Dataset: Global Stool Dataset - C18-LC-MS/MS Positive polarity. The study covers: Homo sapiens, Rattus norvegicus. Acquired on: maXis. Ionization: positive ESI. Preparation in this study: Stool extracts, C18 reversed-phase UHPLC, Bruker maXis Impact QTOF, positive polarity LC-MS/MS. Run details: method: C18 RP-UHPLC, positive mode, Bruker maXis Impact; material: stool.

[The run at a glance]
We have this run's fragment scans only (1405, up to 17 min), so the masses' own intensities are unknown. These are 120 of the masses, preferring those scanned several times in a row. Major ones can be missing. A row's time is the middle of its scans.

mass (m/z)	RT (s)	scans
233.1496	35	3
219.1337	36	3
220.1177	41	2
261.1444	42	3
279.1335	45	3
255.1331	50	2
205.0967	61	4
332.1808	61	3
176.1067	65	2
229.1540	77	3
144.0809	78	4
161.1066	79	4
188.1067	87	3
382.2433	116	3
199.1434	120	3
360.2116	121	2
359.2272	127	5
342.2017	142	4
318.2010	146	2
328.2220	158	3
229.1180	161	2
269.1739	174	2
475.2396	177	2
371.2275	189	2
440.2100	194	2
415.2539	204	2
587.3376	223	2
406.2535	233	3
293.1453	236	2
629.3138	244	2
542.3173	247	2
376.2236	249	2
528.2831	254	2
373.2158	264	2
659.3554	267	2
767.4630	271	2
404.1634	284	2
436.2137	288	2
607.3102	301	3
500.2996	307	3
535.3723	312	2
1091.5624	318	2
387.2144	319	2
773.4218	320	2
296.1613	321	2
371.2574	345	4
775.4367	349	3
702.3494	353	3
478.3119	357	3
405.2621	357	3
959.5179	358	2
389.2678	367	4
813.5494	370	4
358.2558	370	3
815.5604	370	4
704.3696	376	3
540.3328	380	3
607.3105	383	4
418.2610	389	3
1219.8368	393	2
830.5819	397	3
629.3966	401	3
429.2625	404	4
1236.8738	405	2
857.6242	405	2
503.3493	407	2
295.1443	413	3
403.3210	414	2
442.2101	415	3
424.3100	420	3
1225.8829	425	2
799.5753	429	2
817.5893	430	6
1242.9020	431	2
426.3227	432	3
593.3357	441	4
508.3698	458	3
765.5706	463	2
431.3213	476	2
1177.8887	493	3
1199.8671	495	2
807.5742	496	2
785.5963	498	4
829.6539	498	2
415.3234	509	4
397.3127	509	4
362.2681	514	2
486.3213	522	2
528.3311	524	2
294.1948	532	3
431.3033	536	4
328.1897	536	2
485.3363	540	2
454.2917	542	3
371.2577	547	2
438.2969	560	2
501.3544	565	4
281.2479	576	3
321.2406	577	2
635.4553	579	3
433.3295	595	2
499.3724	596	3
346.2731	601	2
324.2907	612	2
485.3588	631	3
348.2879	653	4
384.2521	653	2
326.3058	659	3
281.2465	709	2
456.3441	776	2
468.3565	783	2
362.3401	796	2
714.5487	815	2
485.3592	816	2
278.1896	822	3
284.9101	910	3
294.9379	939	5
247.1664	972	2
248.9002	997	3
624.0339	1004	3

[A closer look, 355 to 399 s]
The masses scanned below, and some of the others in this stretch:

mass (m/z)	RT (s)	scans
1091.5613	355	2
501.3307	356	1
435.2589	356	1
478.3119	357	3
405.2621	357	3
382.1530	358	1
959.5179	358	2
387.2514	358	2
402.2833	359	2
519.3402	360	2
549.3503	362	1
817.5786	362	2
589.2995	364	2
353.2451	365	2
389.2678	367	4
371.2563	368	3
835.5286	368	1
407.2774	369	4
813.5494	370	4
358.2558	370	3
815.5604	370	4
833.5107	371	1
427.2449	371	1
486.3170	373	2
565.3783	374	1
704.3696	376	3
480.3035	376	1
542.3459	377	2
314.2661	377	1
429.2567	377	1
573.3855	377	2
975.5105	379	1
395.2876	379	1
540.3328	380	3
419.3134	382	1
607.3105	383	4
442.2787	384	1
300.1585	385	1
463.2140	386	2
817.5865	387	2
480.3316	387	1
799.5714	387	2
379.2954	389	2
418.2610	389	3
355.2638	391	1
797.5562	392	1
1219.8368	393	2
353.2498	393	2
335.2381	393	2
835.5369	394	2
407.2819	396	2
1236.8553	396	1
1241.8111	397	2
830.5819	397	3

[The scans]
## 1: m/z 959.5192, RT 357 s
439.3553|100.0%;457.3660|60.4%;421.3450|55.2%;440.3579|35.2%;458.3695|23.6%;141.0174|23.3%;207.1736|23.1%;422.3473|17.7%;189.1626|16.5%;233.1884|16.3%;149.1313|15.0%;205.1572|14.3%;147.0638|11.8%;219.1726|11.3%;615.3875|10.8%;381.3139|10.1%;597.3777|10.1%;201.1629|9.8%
[M+H]+ of C48H78O19; a weak lead is CC1OC(OC2C(OC3C(OC4CCC5(C)C(CCC6(C)C5CC=C5C7CC(C)(CO)CC(O)C7(C)CCC56C)C4(C)CO)OC(C(=O)O)C(O)C3O)OC(CO)C(O)C2O)C(O)C(O)C1O or something close to it. (p = 0.53).
Annotated peaks:
- 457.3660 = C30H49O3+
- 439.3553 = C30H47O2+
- 421.3450 = C30H45O+
- 381.3139 = C27H41O+
- 233.1884 = C16H25O+
- 219.1726 = C15H23O+
- 207.1736 = C14H23O+
- 205.1572 = C14H21O+
- 201.1629 = C15H21+
- 189.1626 = C14H21+
- 149.1313 = C11H17+
- 147.0638 = C6H11O4+
- 141.0174 = C6H5O4+
Chance of each structure for C48H78O19 [M+H]+:
- 0.26 CC1OC(OC2C(OC3C(OC4CCC5(C)C(CCC6(C)C5CC=C5C7CC(C)(CO)CC(O)C7(C)CCC56C)C4(C)CO)OC(C(=O)O)C(O)C3O)OC(CO)C(O)C2O)C(O)C(O)C1O
- 0.11 soyasaponin A3, CC1OC(OC2C(OC3C(OC4CCC5(C)C(CCC6(C)C5CC=C5C7CC(C)(C)C(O)C(O)C7(C)CCC56C)C4(C)CO)OC(C(=O)O)C(O)C3O)OC(CO)C(O)C2O)C(O)C(O)C1O
- 0.05 CC1OC(OC2C(OC3C(OC4CCC5(C)C(CCC6(C)C5CC=C5C7CC(C)(CO)C(C)C(O)C7(C)CCC56C)C4CO)OC(C(=O)O)C(O)C3O)OC(CO)C(O)C2O)C(O)C(O)C1O
- 0.58 something else

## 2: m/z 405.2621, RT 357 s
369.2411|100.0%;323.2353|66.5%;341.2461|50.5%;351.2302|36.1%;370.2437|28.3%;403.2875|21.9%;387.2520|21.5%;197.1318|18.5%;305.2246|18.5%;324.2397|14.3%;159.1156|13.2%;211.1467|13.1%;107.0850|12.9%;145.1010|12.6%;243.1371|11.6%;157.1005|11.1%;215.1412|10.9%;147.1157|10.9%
C24H37O5+; most likely C24H36O5 as [M+H]+. No structure assigned. (p = 0.96). Likely class: Steroids and steroid derivatives.
Annotated peaks:
- 387.2520 = C24H35O4+ (H2O lost)
- 369.2411 = C24H33O3+ (2 H2O lost)
- 351.2302 = C24H31O2+ (3 H2O lost)
- 341.2461 = C23H33O2+ (CH2O2 + H2O lost)
- 323.2353 = C23H31O+
- 305.2246 = C23H29+
- 243.1371 = C16H19O2+ (C8H18O3 lost)
- 215.1412 = C15H19O+ (C9H18O4 lost)
- 211.1467 = C16H19+ (C8H18O5 lost)
- 197.1318 = C15H17+
- 159.1156 = C12H15+
- 157.1005 = C12H13+
- 147.1157 = C11H15+
- 145.1010 = C11H13+
- 107.0850 = C8H11+
Chance of each structure for C24H36O5 [M+H]+:
- 0.09 7beta-hydroxy-3,12-dioxo-5beta-cholan-24-oate, CC(CCC(=O)O)C1CCC2C3C(O)CC4CC(=O)CCC4(C)C3CC(=O)C12C
- 0.04 3alpha-Hydroxy-11,12-dioxo-5beta-cholan-24-oic Acid, CC(CCC(=O)O)C1CCC2C3CCC4CC(O)CCC4(C)C3C(=O)C(=O)C12C
- 0.87 something else

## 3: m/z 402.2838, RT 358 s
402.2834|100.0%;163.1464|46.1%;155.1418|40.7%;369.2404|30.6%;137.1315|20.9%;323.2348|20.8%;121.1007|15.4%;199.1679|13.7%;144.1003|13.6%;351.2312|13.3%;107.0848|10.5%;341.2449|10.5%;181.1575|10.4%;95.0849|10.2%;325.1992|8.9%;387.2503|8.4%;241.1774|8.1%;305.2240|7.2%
C21H40NO6+; most likely C21H39NO6 as [M+H]+. No structure assigned. (p = 0.74).
Annotated peaks:
- 402.2834 = C21H40NO6+ precursor
- 325.1992 = C18H29O5+
- 241.1774 = C14H25O3+ (C7H15NO3 lost)
- 199.1679 = C12H23O2+
- 181.1575 = C12H21O+
- 163.1464 = C12H19+
- 155.1418 = C10H19O+
- 144.1003 = C7H14NO2+
- 137.1315 = C10H17+
- 121.1007 = C9H13+
- 107.0848 = C8H11+
- 95.0849 = C7H11+

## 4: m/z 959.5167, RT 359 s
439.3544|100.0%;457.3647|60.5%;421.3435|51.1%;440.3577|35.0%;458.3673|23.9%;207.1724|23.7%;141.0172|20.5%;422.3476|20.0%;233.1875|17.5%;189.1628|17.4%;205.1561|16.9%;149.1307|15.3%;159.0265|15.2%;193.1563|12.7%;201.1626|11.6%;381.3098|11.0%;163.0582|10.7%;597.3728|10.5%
[M+H]+ of C48H78O19; a weak lead is CC1OC(OC2C(OC3C(OC4CCC5(C)C(CCC6(C)C5CC=C5C7CC(C)(CO)CC(O)C7(C)CCC56C)C4(C)CO)OC(C(=O)O)C(O)C3O)OC(CO)C(O)C2O)C(O)C(O)C1O or something close to it. (p = 0.53).
Annotated peaks:
- 597.3728 = C36H53O7+
- 457.3647 = C30H49O3+
- 439.3544 = C30H47O2+
- 421.3435 = C30H45O+
- 381.3098 = C27H41O+
- 233.1875 = C16H25O+
- 207.1724 = C14H23O+
- 205.1561 = C14H21O+
- 201.1626 = C15H21+
- 193.1563 = C13H21O+
- 189.1628 = C14H21+
- 163.0582 = C6H11O5+
- 159.0265 = C6H7O5+
- 149.1307 = C11H17+
- 141.0172 = C6H5O4+
Chance of each structure for C48H78O19 [M+H]+:
- 0.26 CC1OC(OC2C(OC3C(OC4CCC5(C)C(CCC6(C)C5CC=C5C7CC(C)(CO)CC(O)C7(C)CCC56C)C4(C)CO)OC(C(=O)O)C(O)C3O)OC(CO)C(O)C2O)C(O)C(O)C1O
- 0.11 soyasaponin A3, CC1OC(OC2C(OC3C(OC4CCC5(C)C(CCC6(C)C5CC=C5C7CC(C)(C)C(O)C(O)C7(C)CCC56C)C4(C)CO)OC(C(=O)O)C(O)C3O)OC(CO)C(O)C2O)C(O)C(O)C1O
- 0.05 CC1OC(OC2C(OC3C(OC4CCC5(C)C(CCC6(C)C5CC=C5C7CC(C)(CO)C(C)C(O)C7(C)CCC56C)C4CO)OC(C(=O)O)C(O)C3O)OC(CO)C(O)C2O)C(O)C(O)C1O
- 0.58 something else

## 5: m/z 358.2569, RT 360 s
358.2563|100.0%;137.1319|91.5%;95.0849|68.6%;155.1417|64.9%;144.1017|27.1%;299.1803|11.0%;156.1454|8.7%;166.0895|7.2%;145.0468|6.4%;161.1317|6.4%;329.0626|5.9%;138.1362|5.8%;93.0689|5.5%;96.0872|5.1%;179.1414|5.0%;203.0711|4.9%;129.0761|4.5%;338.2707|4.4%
C19H36NO5+; most likely C19H35NO5 as [M+H]+. No structure assigned. (p = 0.80).
Annotated peaks:
- 358.2563 = C19H36NO5+ precursor
- 179.1414 = C12H19O+ (C7H17NO4 lost)
- 161.1317 = C12H17+
- 155.1417 = C10H19O+
- 144.1017 = C7H14NO2+
- 137.1319 = C10H17+
- 95.0849 = C7H11+
- 93.0689 = C7H9+

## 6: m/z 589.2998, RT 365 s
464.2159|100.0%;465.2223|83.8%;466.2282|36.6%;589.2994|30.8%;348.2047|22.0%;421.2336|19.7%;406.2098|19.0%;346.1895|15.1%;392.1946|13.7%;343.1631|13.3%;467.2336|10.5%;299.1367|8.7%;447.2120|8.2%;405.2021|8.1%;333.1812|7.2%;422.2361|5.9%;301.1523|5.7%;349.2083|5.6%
C33H41N4O6+; most likely C33H40N4O6 as [M+H]+. No structure assigned. (p = 0.87). Likely class: Tetrapyrroles and derivatives.
Annotated peaks:
- 589.2994 = C33H41N4O6+ precursor
- 465.2223 = C28H33O6+ (C5H8N4 lost)
- 447.2120 = C28H31O5+ (C5H10N4O lost)
- 406.2098 = C24H28N3O3+ (C9H13NO3 lost)
- 392.1946 = C23H26N3O3+ (C10H15NO3 lost)
- 348.2047 = C22H26N3O+
- 346.1895 = C22H24N3O+
Chance of each structure for C33H40N4O6 [M+H]+:
- 0.13 CC=C1C(=CC2=NC(=Cc3[nH]c(CC4NC(=O)C(CC)=C4C)c(C)c3CCC(=O)O)C(CCC(=O)O)=C2C)NC(=O)C1C (in silico)
- 0.87 something else

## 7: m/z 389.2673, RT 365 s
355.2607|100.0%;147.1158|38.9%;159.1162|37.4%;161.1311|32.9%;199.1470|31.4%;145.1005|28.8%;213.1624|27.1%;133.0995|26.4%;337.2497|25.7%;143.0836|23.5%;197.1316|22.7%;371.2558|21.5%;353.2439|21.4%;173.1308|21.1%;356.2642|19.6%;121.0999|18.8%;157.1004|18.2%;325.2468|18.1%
Ion formula C24H37O4+; adduct and structure open. (p = 1.00). Likely class: Steroids and steroid derivatives.
Annotated peaks:
- 371.2558 = C24H35O3+ (H2O lost)
- 353.2439 = C24H33O2+ (2 H2O lost)
- 213.1624 = C16H21+ (C8H16O4 lost)
- 199.1470 = C15H19+ (C9H18O4 lost)
- 197.1316 = C15H17+ (C9H20O4 lost)
- 173.1308 = C13H17+
- 161.1311 = C12H17+
- 159.1162 = C12H15+
- 157.1004 = C12H13+
- 147.1158 = C11H15+
- 145.1005 = C11H13+
- 143.0836 = C11H11+
- 133.0995 = C10H13+
- 121.0999 = C9H13+

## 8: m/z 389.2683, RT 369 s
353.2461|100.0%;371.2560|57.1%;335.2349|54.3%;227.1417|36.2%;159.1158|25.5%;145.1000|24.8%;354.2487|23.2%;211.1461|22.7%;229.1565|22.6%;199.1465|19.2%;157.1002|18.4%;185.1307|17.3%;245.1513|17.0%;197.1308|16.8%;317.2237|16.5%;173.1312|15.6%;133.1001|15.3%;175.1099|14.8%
[M+H-H2O]+ of C24H38O5; best candidate, uncertain: 3-Dehydrocholic acid, CC(CCC(=O)O)C1CCC2C3C(O)CC4CC(=O)CCC4(C)C3CC(O)C12C. (p = 0.60). Likely class: Steroids and steroid derivatives.
Annotated peaks:
- 371.2560 = C24H35O3+ (H2O lost)
- 353.2461 = C24H33O2+ (2 H2O lost)
- 335.2349 = C24H31O+ (3 H2O lost)
- 317.2237 = C24H29+
- 245.1513 = C16H21O2+ (C8H16O2 lost)
- 229.1565 = C16H21O+ (C8H16O3 lost)
- 227.1417 = C16H19O+ (C8H18O3 lost)
- 211.1461 = C16H19+ (C8H18O4 lost)
- 199.1465 = C15H19+ (C9H18O4 lost)
- 197.1308 = C15H17+ (C9H20O4 lost)
- 185.1307 = C14H17+
- 175.1099 = C12H15O+
- 173.1312 = C13H17+
- 159.1158 = C12H15+
- 157.1002 = C12H13+
- 145.1000 = C11H13+
- 133.1001 = C10H13+
Chance of each structure:
- 0.60 3-Dehydrocholic acid, CC(CCC(=O)O)C1CCC2C3C(O)CC4CC(=O)CCC4(C)C3CC(O)C12C as [M+H-H2O]+
- 0.07 3,12-Diketocholanic acid, CC(CCC(=O)O)C1CCC2C3CCC4CC(=O)CCC4(C)C3CC(=O)C12C as [M+H]+
- 0.05 CC(CCC(=O)O)C1CCC2C3CCC4CC(O)CC(=O)C4(C)C3CC(O)C12C as [M+H-H2O]+
- 0.04 6beta,12alpha-Dihydroxy-3-oxo-5beta-cholan-24-oic Acid, CC(CCC(=O)O)C1CCC2C3CC(O)C4CC(=O)CCC4(C)C3CC(O)C12C as [M+H-H2O]+
- 0.03 CC(CCC(=O)O)C1CCC2C3C(O)C(O)C4CC(O)CCC4(C)C3CC(O)C12C as [M+H-2H2O]+
- 0.21 something else

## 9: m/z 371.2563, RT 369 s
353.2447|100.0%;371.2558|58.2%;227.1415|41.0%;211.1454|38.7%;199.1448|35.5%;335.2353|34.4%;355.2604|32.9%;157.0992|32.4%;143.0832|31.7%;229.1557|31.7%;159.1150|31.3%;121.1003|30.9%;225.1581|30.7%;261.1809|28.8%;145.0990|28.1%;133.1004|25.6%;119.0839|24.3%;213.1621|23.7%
Appears at about the same time as scan 8, and together they fit one molecule, C24H38O5, as [M+H-H2O]+ there and [M+H-2H2O]+ here. [M+H-2H2O]+ of C24H38O5; a weak lead is 3-Dehydrocholic acid, CC(CCC(=O)O)C1CCC2C3C(O)CC4CC(=O)CCC4(C)C3CC(O)C12C or something close to it. (p = 0.64). Likely class: Steroids and steroid derivatives.
Annotated peaks:
- 371.2558 = C24H35O3+ precursor
- 353.2447 = C24H33O2+ (H2O lost)
- 335.2353 = C24H31O+ (2 H2O lost)
- 261.1809 = C17H25O2+ (C7H10O lost)
- 229.1557 = C16H21O+ (C8H14O2 lost)
- 227.1415 = C16H19O+ (C8H16O2 lost)
- 213.1621 = C16H21+ (C8H14O3 lost)
- 211.1454 = C16H19+ (C8H16O3 lost)
- 159.1150 = C12H15+
- 157.0992 = C12H13+
- 145.0990 = C11H13+
- 143.0832 = C11H11+
- 133.1004 = C10H13+
- 121.1003 = C9H13+
- 119.0839 = C9H11+
Chance of each structure for C24H38O5 [M+H-2H2O]+:
- 0.19 3-Dehydrocholic acid, CC(CCC(=O)O)C1CCC2C3C(O)CC4CC(=O)CCC4(C)C3CC(O)C12C
- 0.81 something else

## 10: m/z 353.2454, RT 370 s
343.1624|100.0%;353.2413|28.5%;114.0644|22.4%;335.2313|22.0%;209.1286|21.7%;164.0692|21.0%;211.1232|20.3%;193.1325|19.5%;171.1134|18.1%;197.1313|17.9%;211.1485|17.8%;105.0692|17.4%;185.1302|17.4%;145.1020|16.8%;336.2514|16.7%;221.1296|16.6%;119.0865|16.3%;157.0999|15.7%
Ion formula C24H33O2+; adduct and structure open. Possibly formed in the source. Some main peaks are unassigned, so the spectrum may be mixed.

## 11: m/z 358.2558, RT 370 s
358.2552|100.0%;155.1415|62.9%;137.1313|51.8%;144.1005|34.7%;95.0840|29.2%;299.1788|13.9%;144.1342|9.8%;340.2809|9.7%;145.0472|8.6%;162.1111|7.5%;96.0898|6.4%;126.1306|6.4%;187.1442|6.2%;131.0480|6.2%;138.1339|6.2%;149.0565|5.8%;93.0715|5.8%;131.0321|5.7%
Ion formula probably C19H36NO5+. A better scan would help confirm this. (p = 0.63).
Annotated peaks:
- 358.2552 = C19H36NO5+ precursor
- 162.1111 = C7H16NO3+ (C12H20O2 lost)
- 155.1415 = C10H19O+
- 145.0472 = C6H9O4+
- 144.1005 = C7H14NO2+
- 137.1313 = C10H17+
- 131.0480 = C9H7O+
- 131.0321 = C5H7O4+
- 95.0840 = C7H11+

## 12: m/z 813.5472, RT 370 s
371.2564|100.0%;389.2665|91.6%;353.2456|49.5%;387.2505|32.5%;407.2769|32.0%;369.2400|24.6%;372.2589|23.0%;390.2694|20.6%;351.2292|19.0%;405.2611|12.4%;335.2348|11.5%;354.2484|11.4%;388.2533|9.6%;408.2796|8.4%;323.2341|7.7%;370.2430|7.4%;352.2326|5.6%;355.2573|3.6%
Comes out with scan 8, and the two masses fit one molecule, C24H38O5, as [M+H-H2O]+ there and [2M+H]+ here. That would make the ion C48H77O10+.
Annotated peaks:
- 407.2769 = C24H39O5+
- 405.2611 = C24H37O5+
- 389.2665 = C24H37O4+
- 387.2505 = C24H35O4+
- 371.2564 = C24H35O3+
- 369.2400 = C24H33O3+
- 353.2456 = C24H33O2+
- 351.2292 = C24H31O2+
- 335.2348 = C24H31O+
- 323.2341 = C23H31O+

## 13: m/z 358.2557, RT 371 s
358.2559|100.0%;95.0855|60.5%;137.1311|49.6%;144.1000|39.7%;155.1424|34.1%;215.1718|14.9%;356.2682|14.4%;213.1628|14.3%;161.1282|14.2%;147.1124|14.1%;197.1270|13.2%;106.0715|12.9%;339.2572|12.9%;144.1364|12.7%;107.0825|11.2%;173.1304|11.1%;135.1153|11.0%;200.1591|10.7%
Ion formula probably C19H36NO5+. A better scan would help confirm this. (p = 0.57).
Annotated peaks:
- 358.2559 = C19H36NO5+ precursor
- 213.1628 = C16H21+
- 173.1304 = C13H17+
- 155.1424 = C10H19O+
- 144.1364 = C8H18NO+
- 144.1000 = C7H14NO2+
- 137.1311 = C10H17+
- 135.1153 = C10H15+
- 95.0855 = C7H11+

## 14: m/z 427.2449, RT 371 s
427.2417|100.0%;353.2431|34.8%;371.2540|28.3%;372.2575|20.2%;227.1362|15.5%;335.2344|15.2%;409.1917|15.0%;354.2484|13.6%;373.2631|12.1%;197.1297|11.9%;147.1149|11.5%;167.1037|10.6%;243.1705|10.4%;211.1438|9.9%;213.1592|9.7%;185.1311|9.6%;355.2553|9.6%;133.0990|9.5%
[M+Na]+ of C24H36O5; a weak lead is 3a-7,12-diketo-cholanic-acid, CC(CCC(=O)O)C1CCC2C3C(=O)CC4CC(O)CCC4(C)C3CC(=O)C12C or something close to it. (p = 0.52). Likely class: Steroids and steroid derivatives. Another ion of the same compound would help confirm this.
Annotated peaks:
- 427.2417 = C24H36NaO5+ precursor
- 355.2553 = C22H36NaO2+ (C2O3 lost)
- 353.2431 = C22H34NaO2+ (C2H2O3 lost)
- 243.1705 = C15H24NaO+ (C9H12O4 lost)
- 167.1037 = C8H16NaO2+

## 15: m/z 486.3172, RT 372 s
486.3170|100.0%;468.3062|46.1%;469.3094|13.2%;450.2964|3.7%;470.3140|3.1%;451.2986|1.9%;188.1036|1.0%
Ion formula probably C29H44NO5+. A better scan would help confirm this. (p = 0.62).
Annotated peaks:
- 486.3170 = C29H44NO5+ precursor
- 468.3062 = C29H42NO4+ (H2O lost)
- 450.2964 = C29H40NO3+ (2 H2O lost)
Chance of each structure for C29H43NO5 [M+H]+:
- 0.13 CC12CCC3C(CCC4(O)CC(O)CCC34C=NC3CCCCC3)C1(O)CCC2C1=CC(=O)OC1
- 0.87 something else

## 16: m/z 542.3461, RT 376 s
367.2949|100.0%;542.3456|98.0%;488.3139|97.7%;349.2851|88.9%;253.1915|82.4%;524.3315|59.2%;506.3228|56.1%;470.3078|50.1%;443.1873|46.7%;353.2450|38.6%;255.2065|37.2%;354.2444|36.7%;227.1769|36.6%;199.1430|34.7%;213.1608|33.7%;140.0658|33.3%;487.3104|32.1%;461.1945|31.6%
C29H52NO6S+; most likely C29H51NO6S as [M+H]+. No structure assigned. (p = 0.80). Likely class: Steroids and steroid derivatives. A better scan would help confirm this.
Annotated peaks:
- 542.3456 = C29H52NO6S+ precursor
- 506.3228 = C29H48NO4S+ (2 H2O lost)
- 488.3139 = C29H46NO3S+ (3 H2O lost)
- 487.3104 = C26H47O6S+ (C3H5N lost)
- 470.3078 = C29H44NO2S+
- 367.2949 = C26H39O+
- 354.2444 = C20H36NO2S+ (C9H16O4 lost)
- 349.2851 = C26H37+
- 253.1915 = C19H25+
- 227.1769 = C17H23+
- 213.1608 = C16H21+

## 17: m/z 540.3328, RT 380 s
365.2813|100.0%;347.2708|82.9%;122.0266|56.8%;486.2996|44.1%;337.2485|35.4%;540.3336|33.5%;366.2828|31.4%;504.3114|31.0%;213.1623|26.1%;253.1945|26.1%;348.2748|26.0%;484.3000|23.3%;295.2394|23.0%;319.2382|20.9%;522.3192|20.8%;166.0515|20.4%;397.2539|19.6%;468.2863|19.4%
C29H50NO6S+; most likely C29H49NO6S as [M+H]+. No structure assigned. (p = 0.75). Likely class: Steroids and steroid derivatives.
Annotated peaks:
- 540.3336 = C29H50NO6S+ precursor
- 522.3192 = C29H48NO5S+ (H2O lost)
- 504.3114 = C29H46NO4S+ (2 H2O lost)
- 486.2996 = C29H44NO3S+ (3 H2O lost)
- 468.2863 = C29H42NO2S+
- 365.2813 = C26H37O+
- 347.2708 = C26H35+
- 295.2394 = C22H31+
- 253.1945 = C19H25+
- 213.1623 = C16H21+
- 166.0515 = C5H12NO3S+
- 122.0266 = C3H8NO2S+

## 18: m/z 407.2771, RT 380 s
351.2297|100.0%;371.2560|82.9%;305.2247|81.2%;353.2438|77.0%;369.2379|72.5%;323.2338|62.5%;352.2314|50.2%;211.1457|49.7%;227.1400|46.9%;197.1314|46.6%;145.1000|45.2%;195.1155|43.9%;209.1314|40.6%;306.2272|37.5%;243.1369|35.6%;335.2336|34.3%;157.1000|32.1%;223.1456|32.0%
Comes out with scan 8, and together they fit one molecule, C24H38O5, as [M+H-H2O]+ there and [M+H]+ here. The ion is then C24H39O5+.
Annotated peaks:
- 371.2560 = C24H35O3+ (2 H2O lost)
- 353.2438 = C24H33O2+ (3 H2O lost)
- 335.2336 = C24H31O+
- 323.2338 = C23H31O+
- 305.2247 = C23H29+
- 223.1456 = C17H19+
- 211.1457 = C16H19+
- 209.1314 = C16H17+
- 197.1314 = C15H17+
- 195.1155 = C15H15+
- 157.1000 = C12H13+
- 145.1000 = C11H13+

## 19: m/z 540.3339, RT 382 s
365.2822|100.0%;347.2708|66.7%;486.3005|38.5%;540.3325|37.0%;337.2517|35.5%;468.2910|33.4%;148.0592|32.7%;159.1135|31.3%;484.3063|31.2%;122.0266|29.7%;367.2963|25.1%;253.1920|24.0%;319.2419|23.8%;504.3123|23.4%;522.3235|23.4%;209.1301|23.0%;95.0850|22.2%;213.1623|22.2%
C29H50NO6S+; most likely C29H49NO6S as [M+H]+. No structure assigned. (p = 0.71). Likely class: Steroids and steroid derivatives. A better scan would help confirm this.
Annotated peaks:
- 540.3325 = C29H50NO6S+ precursor
- 522.3235 = C29H48NO5S+ (H2O lost)
- 504.3123 = C29H46NO4S+ (2 H2O lost)
- 486.3005 = C29H44NO3S+ (3 H2O lost)
- 484.3063 = C26H46NO5S+ (C3H4O lost)
- 468.2910 = C29H42NO2S+
- 367.2963 = C26H39O+
- 347.2708 = C26H35+
- 337.2517 = C21H37OS+
- 319.2419 = C21H35S+
- 253.1920 = C19H25+
- 213.1623 = C16H21+
- 209.1301 = C16H17+
- 148.0592 = C5H10NO4+
- 122.0266 = C3H8NO2S+
- 95.0850 = C7H11+

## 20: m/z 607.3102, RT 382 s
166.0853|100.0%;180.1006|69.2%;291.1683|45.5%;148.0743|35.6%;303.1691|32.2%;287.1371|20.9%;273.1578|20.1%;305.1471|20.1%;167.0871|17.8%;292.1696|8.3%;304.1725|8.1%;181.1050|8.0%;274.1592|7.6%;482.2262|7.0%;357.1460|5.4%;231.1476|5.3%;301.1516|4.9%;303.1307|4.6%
C33H43N4O7+; most likely C33H42N4O7 as [M+H]+. No structure assigned. (p = 0.93). Likely class: Tetrapyrroles and derivatives.
Annotated peaks:
- 303.1691 = C17H23N2O3+
- 231.1476 = C14H19N2O+
- 180.1006 = C10H14NO2+
- 166.0853 = C9H12NO2+
- 148.0743 = C9H10NO+

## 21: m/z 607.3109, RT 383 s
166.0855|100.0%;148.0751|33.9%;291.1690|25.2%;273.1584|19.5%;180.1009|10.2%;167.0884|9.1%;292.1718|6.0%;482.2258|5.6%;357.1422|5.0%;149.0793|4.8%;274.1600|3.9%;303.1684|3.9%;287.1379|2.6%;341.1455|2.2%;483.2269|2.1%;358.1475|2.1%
C33H43N4O7+; most likely C33H42N4O7 as [M+H]+. No structure assigned. (p = 0.73). Likely class: Tetrapyrroles and derivatives.
Annotated peaks:
- 291.1690 = C16H23N2O3+
- 273.1584 = C16H21N2O2+
- 180.1009 = C10H14NO2+
- 166.0855 = C9H12NO2+
- 148.0751 = C9H10NO+

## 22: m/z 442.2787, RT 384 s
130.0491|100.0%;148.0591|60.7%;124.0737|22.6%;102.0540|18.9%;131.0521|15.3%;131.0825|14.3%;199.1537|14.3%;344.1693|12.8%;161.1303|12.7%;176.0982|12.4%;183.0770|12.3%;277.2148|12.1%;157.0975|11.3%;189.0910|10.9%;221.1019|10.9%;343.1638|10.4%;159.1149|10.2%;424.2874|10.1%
Ion formula probably C23H40NO7+. (p = 0.54).
Annotated peaks:
- 344.1693 = C16H26NO7+ (C7H14 lost)
- 277.2148 = C18H29O2+ (C5H11NO5 lost)
- 221.1019 = C9H17O6+
- 189.0910 = C12H13O2+
- 161.1303 = C12H17+
- 159.1149 = C12H15+
- 148.0591 = C5H10NO4+
- 130.0491 = C5H8NO3+
- 124.0737 = C7H10NO+
- 102.0540 = C4H8NO2+

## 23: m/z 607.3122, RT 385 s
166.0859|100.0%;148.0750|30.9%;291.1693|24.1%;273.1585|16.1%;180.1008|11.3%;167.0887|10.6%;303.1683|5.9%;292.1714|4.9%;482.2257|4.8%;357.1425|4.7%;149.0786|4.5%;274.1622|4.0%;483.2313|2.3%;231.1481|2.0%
C33H43N4O7+; most likely C33H42N4O7 as [M+H]+. No structure assigned. (p = 0.73). Likely class: Tetrapyrroles and derivatives.
Annotated peaks:
- 291.1693 = C16H23N2O3+
- 273.1585 = C16H21N2O2+
- 180.1008 = C10H14NO2+
- 166.0859 = C9H12NO2+
- 148.0750 = C9H10NO+

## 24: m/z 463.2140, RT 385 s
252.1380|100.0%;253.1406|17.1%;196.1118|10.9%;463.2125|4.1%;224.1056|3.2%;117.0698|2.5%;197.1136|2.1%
Best structure, with high confidence: desmethyl loperamide, CNC(=O)C(CCN1CCC(O)(c2ccc(Cl)cc2)CC1)(c1ccccc1)c1ccccc1 (C28H31ClN2O2, [M+H]+). (p = 0.99). Likely class: Benzene and substituted derivatives.
Annotated peaks:
- 463.2125 = C28H32ClN2O2+ precursor
- 252.1380 = C17H18NO+
- 196.1118 = C14H14N+
Chance of each structure for C28H31ClN2O2 [M+H]+:
- 0.99 desmethyl loperamide, CNC(=O)C(CCN1CCC(O)(c2ccc(Cl)cc2)CC1)(c1ccccc1)c1ccccc1
- 0.01 something else

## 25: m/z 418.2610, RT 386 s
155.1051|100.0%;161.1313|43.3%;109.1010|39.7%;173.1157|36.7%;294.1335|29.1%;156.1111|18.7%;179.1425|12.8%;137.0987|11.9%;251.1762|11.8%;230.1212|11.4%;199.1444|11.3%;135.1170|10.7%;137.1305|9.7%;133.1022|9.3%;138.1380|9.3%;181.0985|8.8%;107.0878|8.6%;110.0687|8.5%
C21H40NO5S+; most likely C21H39NO5S as [M+H]+. No structure assigned. (p = 0.74).
Annotated peaks:
- 294.1335 = C12H24NO5S+ (C9H16 lost)
- 251.1762 = C19H23+
- 230.1212 = C11H20NO2S+ (C10H20O3 lost)
- 181.0985 = C14H13+
- 179.1425 = C12H19O+
- 173.1157 = C9H17O3+
- 161.1313 = C12H17+
- 155.1051 = C9H15O2+
- 137.1305 = C10H17+
- 135.1170 = C10H15+
- 133.1022 = C10H13+
- 109.1010 = C8H13+

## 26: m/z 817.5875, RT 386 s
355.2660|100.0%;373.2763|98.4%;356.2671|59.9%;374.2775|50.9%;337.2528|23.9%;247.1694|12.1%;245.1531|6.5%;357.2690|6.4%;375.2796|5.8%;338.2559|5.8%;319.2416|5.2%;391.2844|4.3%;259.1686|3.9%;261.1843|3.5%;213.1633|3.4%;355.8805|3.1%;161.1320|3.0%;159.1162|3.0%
Ion formula C48H81O10+; adduct and structure open. (p = 1.00). Likely class: Steroids and steroid derivatives.
Annotated peaks:
- 391.2844 = C24H39O4+
- 373.2763 = C24H37O3+
- 355.2660 = C24H35O2+
- 337.2528 = C24H33O+
- 319.2416 = C24H31+
- 247.1694 = C16H23O2+
- 245.1531 = C16H21O2+

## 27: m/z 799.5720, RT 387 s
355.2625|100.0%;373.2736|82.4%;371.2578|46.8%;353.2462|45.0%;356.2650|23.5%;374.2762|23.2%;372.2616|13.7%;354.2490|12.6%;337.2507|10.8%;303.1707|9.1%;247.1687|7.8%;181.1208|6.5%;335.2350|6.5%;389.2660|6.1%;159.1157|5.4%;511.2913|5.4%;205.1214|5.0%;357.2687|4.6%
Ion formula probably C48H79O9+. Another ion of the same compound would help confirm this. (p = 0.77).
Annotated peaks:
- 511.2913 = C27H43O9+
- 389.2660 = C24H37O4+
- 373.2736 = C24H37O3+
- 371.2578 = C24H35O3+
- 355.2625 = C24H35O2+
- 353.2462 = C24H33O2+
- 337.2507 = C24H33O+
- 335.2350 = C24H31O+
- 303.1707 = C22H23O+
- 247.1687 = C16H23O2+
- 205.1214 = C13H17O2+
- 181.1208 = C11H17O2+
- 159.1157 = C12H15+

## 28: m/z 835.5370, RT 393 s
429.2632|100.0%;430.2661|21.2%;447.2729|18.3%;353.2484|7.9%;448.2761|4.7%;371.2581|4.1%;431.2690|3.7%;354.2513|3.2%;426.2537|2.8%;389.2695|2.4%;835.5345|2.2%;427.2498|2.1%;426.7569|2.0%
Ion formula C48H76NaO10+; adduct and structure open. (p = 0.97) Likely class: Steroids and steroid derivatives.

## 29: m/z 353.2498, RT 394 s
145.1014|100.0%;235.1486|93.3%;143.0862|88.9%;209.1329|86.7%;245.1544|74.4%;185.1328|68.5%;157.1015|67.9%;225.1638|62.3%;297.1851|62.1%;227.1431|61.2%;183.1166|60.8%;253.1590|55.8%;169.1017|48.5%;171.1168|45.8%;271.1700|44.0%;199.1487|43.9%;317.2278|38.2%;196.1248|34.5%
Ion formula C24H33O2+; adduct and structure open. (p = 1.00). Likely class: Steroids and steroid derivatives.
Annotated peaks:
- 317.2278 = C24H29+ (2 H2O lost)
- 297.1851 = C20H25O2+ (C4H8 lost)
- 271.1700 = C18H23O2+ (C6H10 lost)
- 253.1590 = C18H21O+ (C6H12O lost)
- 245.1544 = C16H21O2+ (C8H12 lost)
- 235.1486 = C18H19+ (C6H14O2 lost)
- 227.1431 = C16H19O+ (C8H14O lost)
- 225.1638 = C17H21+ (C7H12O2 lost)
- 209.1329 = C16H17+ (C8H16O2 lost)
- 199.1487 = C15H19+ (C9H14O2 lost)
- 185.1328 = C14H17+ (C10H16O2 lost)
- 183.1166 = C14H15+ (C10H18O2 lost)
- 171.1168 = C13H15+ (C11H18O2 lost)
- 169.1017 = C13H13+ (C11H20O2 lost)
- 157.1015 = C12H13+ (C12H20O2 lost)
- 145.1014 = C11H13+
- 143.0862 = C11H11+

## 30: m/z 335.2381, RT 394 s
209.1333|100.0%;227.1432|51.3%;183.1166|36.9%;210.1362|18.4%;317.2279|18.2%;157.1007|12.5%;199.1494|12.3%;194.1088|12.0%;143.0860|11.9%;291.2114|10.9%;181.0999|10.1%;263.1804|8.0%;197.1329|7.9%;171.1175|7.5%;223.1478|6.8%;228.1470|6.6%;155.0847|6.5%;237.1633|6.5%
Ion formula C24H31O+; adduct and structure open. (p = 0.90).
Annotated peaks:
- 317.2279 = C24H29+ (H2O lost)
- 291.2114 = C22H27+ (C2H4O lost)
- 263.1804 = C20H23+ (C4H8O lost)
- 237.1633 = C18H21+ (C6H10O lost)
- 227.1432 = C16H19O+ (C8H12 lost)
- 223.1478 = C17H19+ (C7H12O lost)
- 209.1333 = C16H17+ (C8H14O lost)
- 199.1494 = C15H19+ (C9H12O lost)
- 197.1329 = C15H17+ (C9H14O lost)
- 183.1166 = C14H15+ (C10H16O lost)
- 181.0999 = C14H13+ (C10H18O lost)
- 171.1175 = C13H15+ (C11H16O lost)
- 157.1007 = C12H13+ (C12H18O lost)
- 155.0847 = C12H11+ (C12H20O lost)
- 143.0860 = C11H11+ (C13H20O lost)

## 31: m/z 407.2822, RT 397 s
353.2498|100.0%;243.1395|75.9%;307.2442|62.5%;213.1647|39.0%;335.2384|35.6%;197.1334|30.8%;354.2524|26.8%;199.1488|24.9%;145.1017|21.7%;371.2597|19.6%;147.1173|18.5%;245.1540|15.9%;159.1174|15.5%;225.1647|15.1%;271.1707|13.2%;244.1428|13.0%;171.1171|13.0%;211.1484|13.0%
Likely 3-alpha-7-beta-12-keto, CC(CCC(=O)O)C1CCC2C3C(O)CC4CC(O)CCC4(C)C3CC(=O)C12C (C24H38O5, [M+H]+). (p = 0.81). Likely class: Steroids and steroid derivatives. A better scan would help confirm this.
Annotated peaks:
- 371.2597 = C24H35O3+ (2 H2O lost)
- 353.2498 = C24H33O2+ (3 H2O lost)
- 335.2384 = C24H31O+
- 245.1540 = C16H21O2+ (C8H18O3 lost)
- 213.1647 = C16H21+ (C8H18O5 lost)
- 211.1484 = C16H19+
- 199.1488 = C15H19+
- 197.1334 = C15H17+
- 171.1171 = C13H15+
- 159.1174 = C12H15+
- 147.1173 = C11H15+
- 145.1017 = C11H13+
Chance of each structure for C24H38O5 [M+H]+:
- 0.81 3-alpha-7-beta-12-keto, CC(CCC(=O)O)C1CCC2C3C(O)CC4CC(O)CCC4(C)C3CC(=O)C12C
- 0.19 something else

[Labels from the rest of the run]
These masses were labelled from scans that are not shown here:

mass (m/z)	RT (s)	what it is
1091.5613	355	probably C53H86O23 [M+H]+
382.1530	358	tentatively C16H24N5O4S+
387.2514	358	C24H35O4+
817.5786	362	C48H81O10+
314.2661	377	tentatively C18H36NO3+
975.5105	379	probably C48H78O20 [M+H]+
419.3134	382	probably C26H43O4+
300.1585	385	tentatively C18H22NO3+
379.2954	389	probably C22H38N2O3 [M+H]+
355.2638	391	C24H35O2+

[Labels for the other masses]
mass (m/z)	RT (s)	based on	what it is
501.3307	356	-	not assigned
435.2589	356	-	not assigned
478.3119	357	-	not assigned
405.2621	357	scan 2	probably C24H36O5 [M+H]+
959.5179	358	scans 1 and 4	tentatively CC1OC(OC2C(OC3C(OC4CCC5(C)C(CCC6(C)C5CC=C5C7CC(C)(CO)CC(O)C7(C)CCC56C)C4(C)CO)OC(C(=O)O)C(O)C3O)OC(CO)C(O)C2O)C(O)C(O)C1O or an isomer, C48H78O19 [M+H]+
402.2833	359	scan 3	probably C21H39NO6 [M+H]+
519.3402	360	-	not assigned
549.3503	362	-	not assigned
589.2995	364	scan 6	probably C33H40N4O6 [M+H]+
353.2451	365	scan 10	probably C24H33O2+ (the spectrum may be mixed)
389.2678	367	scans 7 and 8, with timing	probably [M+H-H2O]+ of the molecule that gives 371.2563 (tentatively 3-Dehydrocholic acid or an isomer)
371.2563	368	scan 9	tentatively 3-Dehydrocholic acid or an isomer, C24H38O5 [M+H-2H2O]+
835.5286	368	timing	probably [2M+Na]+ of the molecule that gives 371.2563 (tentatively 3-Dehydrocholic acid or an isomer)
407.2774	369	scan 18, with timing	probably [M+H]+ of the molecule that gives 371.2563 (tentatively 3-Dehydrocholic acid or an isomer)
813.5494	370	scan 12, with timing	probably [2M+H]+ of the molecule that gives 371.2563 (tentatively 3-Dehydrocholic acid or an isomer)
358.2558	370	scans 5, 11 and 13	probably C19H35NO5 [M+H]+
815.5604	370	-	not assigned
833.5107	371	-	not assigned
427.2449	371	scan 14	tentatively 3a-7,12-diketo-cholanic-acid or an isomer, C24H36O5 [M+Na]+
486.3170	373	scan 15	tentatively C29H44NO5+
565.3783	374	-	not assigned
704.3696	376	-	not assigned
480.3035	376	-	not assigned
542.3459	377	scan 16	probably C29H51NO6S [M+H]+
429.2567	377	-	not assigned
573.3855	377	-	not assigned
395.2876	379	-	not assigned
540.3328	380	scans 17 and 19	probably C29H49NO6S [M+H]+
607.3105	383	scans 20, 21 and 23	probably C33H42N4O7 [M+H]+
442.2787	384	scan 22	tentatively C23H40NO7+
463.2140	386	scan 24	desmethyl loperamide, C28H31ClN2O2 [M+H]+
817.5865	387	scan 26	C48H81O10+
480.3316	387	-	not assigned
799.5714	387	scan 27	tentatively C48H79O9+
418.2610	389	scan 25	probably C21H39NO5S [M+H]+
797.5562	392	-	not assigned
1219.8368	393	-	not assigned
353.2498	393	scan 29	C24H33O2+
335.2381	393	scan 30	C24H31O+
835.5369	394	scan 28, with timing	probably [2M+Na]+ of the molecule that gives 407.2819 (likely 3-alpha-7-beta-12-keto)
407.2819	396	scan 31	likely 3-alpha-7-beta-12-keto, C24H38O5 [M+H]+
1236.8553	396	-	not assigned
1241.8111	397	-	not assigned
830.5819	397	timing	probably [2M+NH4]+ of the molecule that gives 407.2819 (likely 3-alpha-7-beta-12-keto)

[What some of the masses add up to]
- At 368 s, 5 masses probably come from one molecule, tentatively 3-Dehydrocholic acid or an isomer (C24H38O5): 371.2563 [M+H-2H2O]+, 407.2774 [M+H]+, 389.2678 [M+H-H2O]+, 813.5494 [2M+H]+ and 835.5286 [2M+Na]+.
- At 396 s, 3 masses probably come from one molecule, likely 3-alpha-7-beta-12-keto (C24H38O5): 407.2819 [M+H]+, 835.5369 [2M+Na]+ and 830.5819 [2M+NH4]+.